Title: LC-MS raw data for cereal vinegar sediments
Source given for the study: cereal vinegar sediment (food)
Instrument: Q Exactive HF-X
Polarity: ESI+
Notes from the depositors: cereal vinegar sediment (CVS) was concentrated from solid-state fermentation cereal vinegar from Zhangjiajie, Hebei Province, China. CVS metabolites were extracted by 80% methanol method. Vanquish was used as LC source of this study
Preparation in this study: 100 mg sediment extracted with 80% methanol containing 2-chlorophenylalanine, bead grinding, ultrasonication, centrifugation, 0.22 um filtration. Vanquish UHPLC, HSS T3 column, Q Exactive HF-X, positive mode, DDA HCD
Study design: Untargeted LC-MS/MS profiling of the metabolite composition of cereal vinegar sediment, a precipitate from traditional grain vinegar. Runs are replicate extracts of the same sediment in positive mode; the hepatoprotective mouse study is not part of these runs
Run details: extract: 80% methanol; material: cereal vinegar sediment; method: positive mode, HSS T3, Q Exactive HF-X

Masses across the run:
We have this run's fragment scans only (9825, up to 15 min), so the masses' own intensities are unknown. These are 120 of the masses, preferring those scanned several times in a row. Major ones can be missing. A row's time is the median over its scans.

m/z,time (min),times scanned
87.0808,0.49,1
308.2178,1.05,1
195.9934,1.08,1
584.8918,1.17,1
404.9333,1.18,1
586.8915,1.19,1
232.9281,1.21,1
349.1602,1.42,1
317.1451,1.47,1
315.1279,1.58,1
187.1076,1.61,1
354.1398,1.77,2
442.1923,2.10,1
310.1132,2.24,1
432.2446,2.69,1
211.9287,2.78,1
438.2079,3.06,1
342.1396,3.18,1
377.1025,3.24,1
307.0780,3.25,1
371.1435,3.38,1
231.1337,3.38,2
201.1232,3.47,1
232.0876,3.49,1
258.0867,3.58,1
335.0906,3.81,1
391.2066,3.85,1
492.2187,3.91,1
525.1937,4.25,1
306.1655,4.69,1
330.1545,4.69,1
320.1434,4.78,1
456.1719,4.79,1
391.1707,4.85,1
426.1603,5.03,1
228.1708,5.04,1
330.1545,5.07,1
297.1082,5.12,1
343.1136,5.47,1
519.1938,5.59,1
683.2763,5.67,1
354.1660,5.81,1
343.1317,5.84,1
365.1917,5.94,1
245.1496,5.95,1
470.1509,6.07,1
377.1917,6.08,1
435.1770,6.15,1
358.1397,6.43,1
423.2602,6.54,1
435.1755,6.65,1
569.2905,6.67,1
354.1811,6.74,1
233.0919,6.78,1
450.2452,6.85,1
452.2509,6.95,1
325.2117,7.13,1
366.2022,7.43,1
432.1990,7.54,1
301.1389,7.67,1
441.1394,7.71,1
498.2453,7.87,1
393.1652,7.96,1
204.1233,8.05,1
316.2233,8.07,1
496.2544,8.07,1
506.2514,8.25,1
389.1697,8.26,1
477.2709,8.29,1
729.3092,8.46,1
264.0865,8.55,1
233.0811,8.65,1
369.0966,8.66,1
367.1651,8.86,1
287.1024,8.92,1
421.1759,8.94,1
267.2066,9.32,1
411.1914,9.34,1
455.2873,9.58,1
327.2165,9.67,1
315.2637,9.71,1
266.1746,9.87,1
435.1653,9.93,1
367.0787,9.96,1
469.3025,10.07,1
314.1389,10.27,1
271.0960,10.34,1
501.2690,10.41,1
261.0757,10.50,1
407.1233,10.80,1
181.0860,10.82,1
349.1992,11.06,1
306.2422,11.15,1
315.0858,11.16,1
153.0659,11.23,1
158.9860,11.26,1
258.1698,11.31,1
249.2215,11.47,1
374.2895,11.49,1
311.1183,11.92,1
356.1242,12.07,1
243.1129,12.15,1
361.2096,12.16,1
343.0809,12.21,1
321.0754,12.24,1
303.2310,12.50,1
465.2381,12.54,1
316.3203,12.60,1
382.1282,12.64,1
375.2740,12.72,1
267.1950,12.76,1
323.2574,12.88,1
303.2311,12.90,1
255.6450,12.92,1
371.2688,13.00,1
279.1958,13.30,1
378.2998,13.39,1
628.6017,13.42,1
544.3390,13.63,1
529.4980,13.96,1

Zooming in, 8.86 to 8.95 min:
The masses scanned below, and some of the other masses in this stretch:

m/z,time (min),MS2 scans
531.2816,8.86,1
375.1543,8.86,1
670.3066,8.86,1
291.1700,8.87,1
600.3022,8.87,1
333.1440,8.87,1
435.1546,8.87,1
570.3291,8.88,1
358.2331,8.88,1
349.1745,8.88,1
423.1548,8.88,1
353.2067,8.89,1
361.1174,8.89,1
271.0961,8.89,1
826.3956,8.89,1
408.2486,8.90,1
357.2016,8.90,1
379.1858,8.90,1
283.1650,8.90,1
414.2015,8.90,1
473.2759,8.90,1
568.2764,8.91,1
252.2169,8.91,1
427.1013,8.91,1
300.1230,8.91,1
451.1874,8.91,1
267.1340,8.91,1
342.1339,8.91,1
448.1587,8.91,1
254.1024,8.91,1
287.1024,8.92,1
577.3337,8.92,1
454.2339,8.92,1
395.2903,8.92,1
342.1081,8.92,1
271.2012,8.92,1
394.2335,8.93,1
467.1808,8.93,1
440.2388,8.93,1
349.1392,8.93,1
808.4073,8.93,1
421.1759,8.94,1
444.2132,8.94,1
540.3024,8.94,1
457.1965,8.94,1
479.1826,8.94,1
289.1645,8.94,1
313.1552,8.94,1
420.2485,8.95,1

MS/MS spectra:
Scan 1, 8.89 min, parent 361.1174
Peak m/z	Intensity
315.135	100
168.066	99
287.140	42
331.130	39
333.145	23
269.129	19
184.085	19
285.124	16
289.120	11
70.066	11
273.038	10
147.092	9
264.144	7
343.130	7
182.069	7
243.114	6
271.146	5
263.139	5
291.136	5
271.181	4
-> Reads as calcium adduct ion (CaC14H26N2O4Cl+). Confidence 0.55.

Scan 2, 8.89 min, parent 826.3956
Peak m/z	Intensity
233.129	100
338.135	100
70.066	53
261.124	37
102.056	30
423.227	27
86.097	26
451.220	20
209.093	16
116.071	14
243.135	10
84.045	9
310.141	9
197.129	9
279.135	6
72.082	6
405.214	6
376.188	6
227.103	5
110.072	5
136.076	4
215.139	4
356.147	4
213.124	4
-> Low-mass fragments fit 116.071 C5H10NO2+, 110.072 C5H8N3+, 102.056 C4H8NO2+, 86.097 C5H12N+, 84.045 C4H6NO+, 72.082 C4H10N+, 70.066 C4H8N+. Formula: undetermined. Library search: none.

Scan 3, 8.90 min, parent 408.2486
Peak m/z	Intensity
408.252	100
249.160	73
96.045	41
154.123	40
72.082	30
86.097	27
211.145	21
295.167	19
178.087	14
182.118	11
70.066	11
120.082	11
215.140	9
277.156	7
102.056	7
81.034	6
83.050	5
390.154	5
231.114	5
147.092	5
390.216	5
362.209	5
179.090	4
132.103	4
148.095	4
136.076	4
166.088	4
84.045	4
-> Ion C21H34N3O5+, likely [M+H]+ of C21H33N3O5; structure open. Confidence 0.81.
Assigned peaks: 70.066 C4H8N+; 72.082 C4H10N+; 81.034 C5H5O+; 83.050 C5H7O+; 84.045 C4H6NO+; 86.097 C5H12N+; 96.045 C5H6NO+; 102.056 C4H8NO2+; 120.082 C8H10N+; 132.103 C6H14NO2+; 136.076 C8H10NO+; 147.092 C9H11N2+; 154.123 C9H16NO+; 166.088 C9H12NO2+; 178.087 C10H12NO2+; 182.118 C10H16NO2+; 211.145 C11H19N2O2+; 215.140 C10H19N2O3+; 231.114 C13H15N2O2+; 249.160 C14H21N2O2+; 277.156 C15H21N2O3+; 295.167 C15H23N2O4+; 362.209 C19H28N3O4+; 408.252 C21H34N3O5+ (precursor)

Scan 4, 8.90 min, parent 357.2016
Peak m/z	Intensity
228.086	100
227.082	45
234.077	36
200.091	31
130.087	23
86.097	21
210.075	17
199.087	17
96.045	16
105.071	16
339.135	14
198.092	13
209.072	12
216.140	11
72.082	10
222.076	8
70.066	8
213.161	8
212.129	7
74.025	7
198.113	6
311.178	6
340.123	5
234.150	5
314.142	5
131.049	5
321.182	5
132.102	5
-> Low-mass fragments fit 130.087 C6H12NO2+, 105.071 C8H9+, 96.045 C5H6NO+, 86.097 C5H12N+, 74.025 C2H4NO2+, 72.082 C4H10N+, 70.066 C4H8N+. Formula: undetermined. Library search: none.

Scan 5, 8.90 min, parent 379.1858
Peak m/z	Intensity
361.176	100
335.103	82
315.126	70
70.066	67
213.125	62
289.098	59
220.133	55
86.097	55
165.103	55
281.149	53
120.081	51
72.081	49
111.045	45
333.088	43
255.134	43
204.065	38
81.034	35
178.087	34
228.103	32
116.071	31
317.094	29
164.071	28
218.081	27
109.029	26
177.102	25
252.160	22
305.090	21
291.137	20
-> Best ion formula, uncertain: C19H27N2O6+. Confidence 0.72.
Assigned peaks: 70.066 C4H8N+; 72.081 C4H10N+; 81.034 C5H5O+; 86.097 C5H12N+; 109.029 C6H5O2+; 111.045 C6H7O2+; 116.071 C5H10NO2+; 120.081 C8H10N+; 164.071 C9H10NO2+; 165.103 C9H13N2O+; 177.102 C10H13N2O+; 178.087 C10H12NO2+; 213.125 C10H17N2O3+; 228.103 C14H14NO2+; 252.160 C14H22NO3+; 255.134 C12H19N2O4+; 305.090 C15H15NO6+•

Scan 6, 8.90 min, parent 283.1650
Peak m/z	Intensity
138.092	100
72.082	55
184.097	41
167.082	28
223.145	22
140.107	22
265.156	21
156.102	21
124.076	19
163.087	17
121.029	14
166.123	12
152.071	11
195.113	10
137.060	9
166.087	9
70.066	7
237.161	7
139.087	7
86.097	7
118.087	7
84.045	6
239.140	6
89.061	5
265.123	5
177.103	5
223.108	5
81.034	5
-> The ion is C14H23N2O4+. Confidence 0.98. Likely class: Carboxylic acids and derivatives.
Assigned peaks: 70.066 C4H8N+; 72.082 C4H10N+; 81.034 C5H5O+; 84.045 C4H6NO+; 86.097 C5H12N+; 118.087 C5H12NO2+; 121.029 C7H5O2+; 124.076 C7H10NO+; 137.060 C8H9O2+; 138.092 C8H12NO+; 139.087 C7H11N2O+; 140.107 C8H14NO+; 152.071 C8H10NO2+; 156.102 C8H14NO2+; 163.087 C9H11N2O+; 166.087 C9H12NO2+; 166.123 C10H16NO+; 167.082 C8H11N2O2+; 177.103 C10H13N2O+; 184.097 C9H14NO3+; 195.113 C10H15N2O2+; 223.108 C11H15N2O3+; 223.145 C12H19N2O2+; 237.161 C13H21N2O2+; 239.140 C12H19N2O3+; 265.156 C14H21N2O3+

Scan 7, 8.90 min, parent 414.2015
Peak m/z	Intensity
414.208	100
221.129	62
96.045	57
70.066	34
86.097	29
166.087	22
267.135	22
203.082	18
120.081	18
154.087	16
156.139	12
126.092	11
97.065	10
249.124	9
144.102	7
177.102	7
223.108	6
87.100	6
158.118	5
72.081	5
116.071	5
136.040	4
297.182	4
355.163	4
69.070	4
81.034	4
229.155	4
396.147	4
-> Low-mass fragments fit 156.139 C9H18NO+, 154.087 C8H12NO2+, 126.092 C7H12NO+, 120.081 C8H10N+, 116.071 C5H10NO2+, 97.065 C6H9O+, 96.045 C5H6NO+, 86.097 C5H12N+, 81.034 C5H5O+, 72.081 C4H10N+, 70.066 C4H8N+, 69.070 C5H9+. Formula candidates: C22H28N3O5+ 0.18. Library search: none.

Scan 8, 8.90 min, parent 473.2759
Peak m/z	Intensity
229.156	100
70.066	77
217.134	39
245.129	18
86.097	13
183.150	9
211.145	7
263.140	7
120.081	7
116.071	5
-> Ion C25H37N4O5+, likely [M+H]+ of C25H36N4O5; structure open. Confidence 0.94. Likely class: Polypeptides.
Assigned peaks: 70.066 C4H8N+; 86.097 C5H12N+; 116.071 C5H10NO2+; 120.081 C8H10N+; 183.150 C10H19N2O+; 211.145 C11H19N2O2+; 217.134 C13H17N2O+; 229.156 C11H21N2O3+; 245.129 C14H17N2O2+; 263.140 C14H19N2O3+
Structure candidates for C25H36N4O5 [M+H]+, most likely first: CCC(C)C(NC(=O)C1CCCN1C(=O)C(Cc1ccccc1)NC(=O)C1CCCN1)C(=O)O (in silico), p=0.16; CC(C)CC(NC(=O)C1CCCN1C(=O)C(Cc1ccccc1)NC(=O)C1CCCN1)C(=O)O (in silico), p=0.05; something else, p=0.79

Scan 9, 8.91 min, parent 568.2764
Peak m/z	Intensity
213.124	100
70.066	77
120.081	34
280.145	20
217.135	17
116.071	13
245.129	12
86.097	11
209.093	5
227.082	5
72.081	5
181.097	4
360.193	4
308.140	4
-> Ion C29H38N5O7+, likely [M+H]+ of C29H37N5O7; structure open. Confidence 0.94.
Assigned peaks: 70.066 C4H8N+; 72.081 C4H10N+; 86.097 C5H12N+; 116.071 C5H10NO2+; 120.081 C8H10N+; 181.097 C9H13N2O2+; 209.093 C10H13N2O3+; 213.124 C10H17N2O3+; 217.135 C13H17N2O+; 227.082 C13H11N2O2+; 245.129 C14H17N2O2+; 280.145 C17H18N3O+; 308.140 C18H18N3O2+; 360.193 C19H26N3O4+
Structure candidates for C29H37N5O7 [M+H]+, most likely first: O=C1CCC(C(=O)N2CCCC2C(=O)NC(Cc2ccccc2)C(=O)N2CCCC2C(=O)N2CCCC2C(=O)O)N1 (in silico), p=0.21; something else, p=0.79

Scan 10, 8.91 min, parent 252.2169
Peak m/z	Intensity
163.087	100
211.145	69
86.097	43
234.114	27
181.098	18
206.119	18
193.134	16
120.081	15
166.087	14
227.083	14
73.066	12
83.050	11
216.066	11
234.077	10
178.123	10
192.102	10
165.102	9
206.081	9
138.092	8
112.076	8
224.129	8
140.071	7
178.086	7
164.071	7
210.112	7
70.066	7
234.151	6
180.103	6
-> Formula: undetermined. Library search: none.

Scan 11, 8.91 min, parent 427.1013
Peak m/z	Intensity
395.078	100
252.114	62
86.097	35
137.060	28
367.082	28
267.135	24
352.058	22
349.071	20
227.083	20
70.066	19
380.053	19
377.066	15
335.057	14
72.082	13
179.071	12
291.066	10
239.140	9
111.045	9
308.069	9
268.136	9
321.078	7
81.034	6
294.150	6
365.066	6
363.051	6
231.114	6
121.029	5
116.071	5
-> Precursor loses CH4O to 395.078, C2H4O2 to 367.082. Low-mass fragments fit 116.071 C5H10NO2+, 111.045 C6H7O2+, 86.097 C5H12N+, 81.034 C5H5O+, 72.082 C4H10N+, 70.066 C4H8N+. Formula candidates: C16H20N4O8P+ 0.16. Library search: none.

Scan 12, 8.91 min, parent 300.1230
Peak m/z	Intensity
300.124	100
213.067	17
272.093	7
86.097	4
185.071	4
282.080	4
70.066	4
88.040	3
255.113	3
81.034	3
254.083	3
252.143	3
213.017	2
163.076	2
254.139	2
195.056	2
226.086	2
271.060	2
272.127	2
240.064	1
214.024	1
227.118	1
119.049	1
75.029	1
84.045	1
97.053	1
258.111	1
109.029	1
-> Precursor loses C2H4 to 272.093, C2H6O to 254.083. Low-mass fragments fit 109.029 C6H5O2+, 88.040 C3H6NO2+, 86.097 C5H12N+, 84.045 C4H6NO+, 81.034 C5H5O+, 70.066 C4H8N+. Formula: undetermined. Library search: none.

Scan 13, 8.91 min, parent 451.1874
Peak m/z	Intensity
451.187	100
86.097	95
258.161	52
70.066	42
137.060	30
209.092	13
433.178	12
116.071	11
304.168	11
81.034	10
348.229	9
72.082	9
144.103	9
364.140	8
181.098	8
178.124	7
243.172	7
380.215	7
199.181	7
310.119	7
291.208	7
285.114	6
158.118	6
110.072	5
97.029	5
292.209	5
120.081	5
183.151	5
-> Precursor loses H2O to 433.178. Low-mass fragments fit 144.103 C7H14NO2+, 120.081 C8H10N+, 116.071 C5H10NO2+, 110.072 C5H8N3+, 97.029 C5H5O2+, 86.097 C5H12N+, 81.034 C5H5O+, 72.082 C4H10N+, 70.066 C4H8N+. Formula: undetermined. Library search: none.

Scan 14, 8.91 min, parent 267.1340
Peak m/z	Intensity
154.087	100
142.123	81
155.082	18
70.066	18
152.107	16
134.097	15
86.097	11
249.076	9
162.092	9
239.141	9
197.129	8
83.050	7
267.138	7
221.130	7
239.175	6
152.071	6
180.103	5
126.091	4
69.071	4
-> The ion is C13H19N2O4+. Confidence 0.97.
Assigned peaks: 69.071 C5H9+; 70.066 C4H8N+; 83.050 C5H7O+; 86.097 C5H12N+; 126.091 C7H12NO+; 134.097 C9H12N+; 142.123 C8H16NO+; 152.071 C8H10NO2+; 152.107 C9H14NO+; 154.087 C8H12NO2+; 155.082 C7H11N2O2+; 162.092 C10H12NO+; 180.103 C10H14NO2+; 197.129 C10H17N2O2+; 221.130 C12H17N2O2+; 239.141 C12H19N2O3+; 267.138 C13H19N2O4+ (precursor)

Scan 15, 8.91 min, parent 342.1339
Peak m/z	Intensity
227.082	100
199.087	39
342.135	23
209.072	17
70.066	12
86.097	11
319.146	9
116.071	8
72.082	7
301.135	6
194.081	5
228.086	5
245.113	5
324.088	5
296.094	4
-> Low-mass fragments fit 116.071 C5H10NO2+, 86.097 C5H12N+, 72.082 C4H10N+, 70.066 C4H8N+. Formula: undetermined. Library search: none.

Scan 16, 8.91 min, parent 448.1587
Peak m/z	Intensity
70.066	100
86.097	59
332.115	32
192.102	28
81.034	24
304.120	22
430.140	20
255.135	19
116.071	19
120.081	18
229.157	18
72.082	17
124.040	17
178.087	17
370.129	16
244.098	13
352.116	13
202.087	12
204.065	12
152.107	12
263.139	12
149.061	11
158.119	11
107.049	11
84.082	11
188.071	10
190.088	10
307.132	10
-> Low-mass fragments fit 124.040 C6H6NO2+, 120.081 C8H10N+, 116.071 C5H10NO2+, 107.049 C7H7O+, 86.097 C5H12N+, 84.082 C5H10N+, 81.034 C5H5O+, 72.082 C4H10N+, 70.066 C4H8N+. Formula: undetermined. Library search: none.

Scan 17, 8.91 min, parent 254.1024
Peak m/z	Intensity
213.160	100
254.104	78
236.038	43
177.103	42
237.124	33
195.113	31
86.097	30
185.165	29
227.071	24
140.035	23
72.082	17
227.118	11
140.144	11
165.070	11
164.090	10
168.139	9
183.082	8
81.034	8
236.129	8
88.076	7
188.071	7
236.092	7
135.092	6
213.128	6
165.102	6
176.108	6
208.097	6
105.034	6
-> Best ion formula, uncertain: C12H16NO5+. This ion alone may not settle the call.

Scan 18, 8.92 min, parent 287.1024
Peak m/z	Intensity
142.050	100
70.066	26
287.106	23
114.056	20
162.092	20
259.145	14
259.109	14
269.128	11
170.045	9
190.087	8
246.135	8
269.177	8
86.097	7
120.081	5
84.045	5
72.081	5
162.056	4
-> Best ion formula, uncertain: C15H15N2O4+. Confidence 0.81.
Assigned peaks: 70.066 C4H8N+; 84.045 C4H6NO+; 114.056 C5H8NO2+; 120.081 C8H10N+; 142.050 C6H8NO3+; 162.056 C9H8NO2+; 162.092 C10H12NO+; 170.045 C7H8NO4+; 190.087 C11H12NO2+; 259.109 C14H15N2O3+; 287.106 C15H15N2O4+ (precursor)

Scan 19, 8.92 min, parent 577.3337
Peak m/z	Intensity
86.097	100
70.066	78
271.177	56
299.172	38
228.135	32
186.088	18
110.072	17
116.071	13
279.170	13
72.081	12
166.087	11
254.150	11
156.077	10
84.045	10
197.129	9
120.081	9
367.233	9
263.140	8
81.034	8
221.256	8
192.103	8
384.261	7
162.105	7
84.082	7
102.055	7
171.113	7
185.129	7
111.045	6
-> Ion C28H45N6O7+, likely [M+H]+ of C28H44N6O7; structure open. Confidence 0.98.
Assigned peaks: 70.066 C4H8N+; 72.081 C4H10N+; 81.034 C5H5O+; 84.045 C4H6NO+; 84.082 C5H10N+; 86.097 C5H12N+; 102.055 C4H8NO2+; 110.072 C5H8N3+; 111.045 C6H7O2+; 116.071 C5H10NO2+; 120.081 C8H10N+; 156.077 C6H10N3O2+; 166.087 C9H12NO2+; 185.129 C9H17N2O2+; 186.088 C7H12N3O3+; 192.103 C11H14NO2+; 197.129 C10H17N2O2+; 228.135 C10H18N3O3+; 254.150 C12H20N3O3+; 263.140 C14H19N2O3+; 271.177 C12H23N4O3+; 299.172 C13H23N4O4+; 384.261 C18H34N5O4+

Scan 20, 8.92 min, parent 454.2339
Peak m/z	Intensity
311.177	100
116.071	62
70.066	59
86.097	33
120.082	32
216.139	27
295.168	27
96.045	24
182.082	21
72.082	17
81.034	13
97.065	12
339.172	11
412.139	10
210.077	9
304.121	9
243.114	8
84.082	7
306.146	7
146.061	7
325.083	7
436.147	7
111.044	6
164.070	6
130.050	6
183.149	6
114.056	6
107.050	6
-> Formula candidates: C25H32N3O5+ 0.63. If right, neutral C25H31N3O5, [M+H]+. If C25H32N3O5+: peaks explained: 339.172 C20H23N2O3+, 325.083 C17H13N2O5+, 311.177 C19H23N2O2+, 306.146 C15H20N3O4+, 295.168 C15H23N2O4+, 243.114 C14H15N2O2+, 216.139 C14H18NO+, 210.077 C10H12NO4+, 183.149 C10H19N2O+, 182.082 C9H12NO3+, 146.061 C9H8NO+, 130.050 C5H8NO3+, 120.082 C8H10N+, 116.071 C5H10NO2+, 114.056 C5H8NO2+, 111.044 C6H7O2+, 107.050 C7H7O+, 97.065 C6H9O+, 96.045 C5H6NO+, 86.097 C5H12N+, 84.082 C5H10N+, 81.034 C5H5O+, 72.082 C4H10N+, 70.066 C4H8N+. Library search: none.

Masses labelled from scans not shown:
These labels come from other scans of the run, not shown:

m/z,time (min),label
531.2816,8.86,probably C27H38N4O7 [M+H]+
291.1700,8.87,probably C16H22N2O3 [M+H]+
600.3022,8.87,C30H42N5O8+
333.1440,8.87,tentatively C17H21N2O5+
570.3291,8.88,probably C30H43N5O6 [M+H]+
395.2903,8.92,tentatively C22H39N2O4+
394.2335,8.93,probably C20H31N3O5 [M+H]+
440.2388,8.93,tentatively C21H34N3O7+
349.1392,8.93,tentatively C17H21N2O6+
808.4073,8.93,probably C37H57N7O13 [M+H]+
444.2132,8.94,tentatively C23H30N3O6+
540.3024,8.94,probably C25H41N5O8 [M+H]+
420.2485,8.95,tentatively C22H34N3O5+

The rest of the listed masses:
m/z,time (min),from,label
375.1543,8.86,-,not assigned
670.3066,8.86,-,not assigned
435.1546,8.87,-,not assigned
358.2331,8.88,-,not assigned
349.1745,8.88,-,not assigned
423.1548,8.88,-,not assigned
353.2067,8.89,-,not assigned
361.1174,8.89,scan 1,probably a calcium adduct ion
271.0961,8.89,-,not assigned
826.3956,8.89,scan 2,not assigned
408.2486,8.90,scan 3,probably C21H33N3O5 [M+H]+
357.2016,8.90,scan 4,not assigned
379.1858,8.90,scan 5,tentatively C19H27N2O6+
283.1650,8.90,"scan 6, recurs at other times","C14H23N2O4+ (perhaps background, or a peak's tail)"
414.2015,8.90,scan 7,not assigned
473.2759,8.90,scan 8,probably C25H36N4O5 [M+H]+
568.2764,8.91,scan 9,probably C29H37N5O7 [M+H]+
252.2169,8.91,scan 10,not assigned
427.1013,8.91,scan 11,not assigned
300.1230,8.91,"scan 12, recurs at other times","not assigned (perhaps background, or a peak's tail)"
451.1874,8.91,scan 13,not assigned
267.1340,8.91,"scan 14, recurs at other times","C13H19N2O4+ (perhaps background, or a peak's tail)"
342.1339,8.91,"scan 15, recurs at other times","not assigned (perhaps background, or a peak's tail)"
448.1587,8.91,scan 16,not assigned
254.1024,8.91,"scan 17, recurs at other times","tentatively C12H16NO5+ (perhaps background, or a peak's tail)"
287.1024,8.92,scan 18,tentatively C15H15N2O4+
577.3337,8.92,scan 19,probably C28H44N6O7 [M+H]+
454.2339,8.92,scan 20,not assigned
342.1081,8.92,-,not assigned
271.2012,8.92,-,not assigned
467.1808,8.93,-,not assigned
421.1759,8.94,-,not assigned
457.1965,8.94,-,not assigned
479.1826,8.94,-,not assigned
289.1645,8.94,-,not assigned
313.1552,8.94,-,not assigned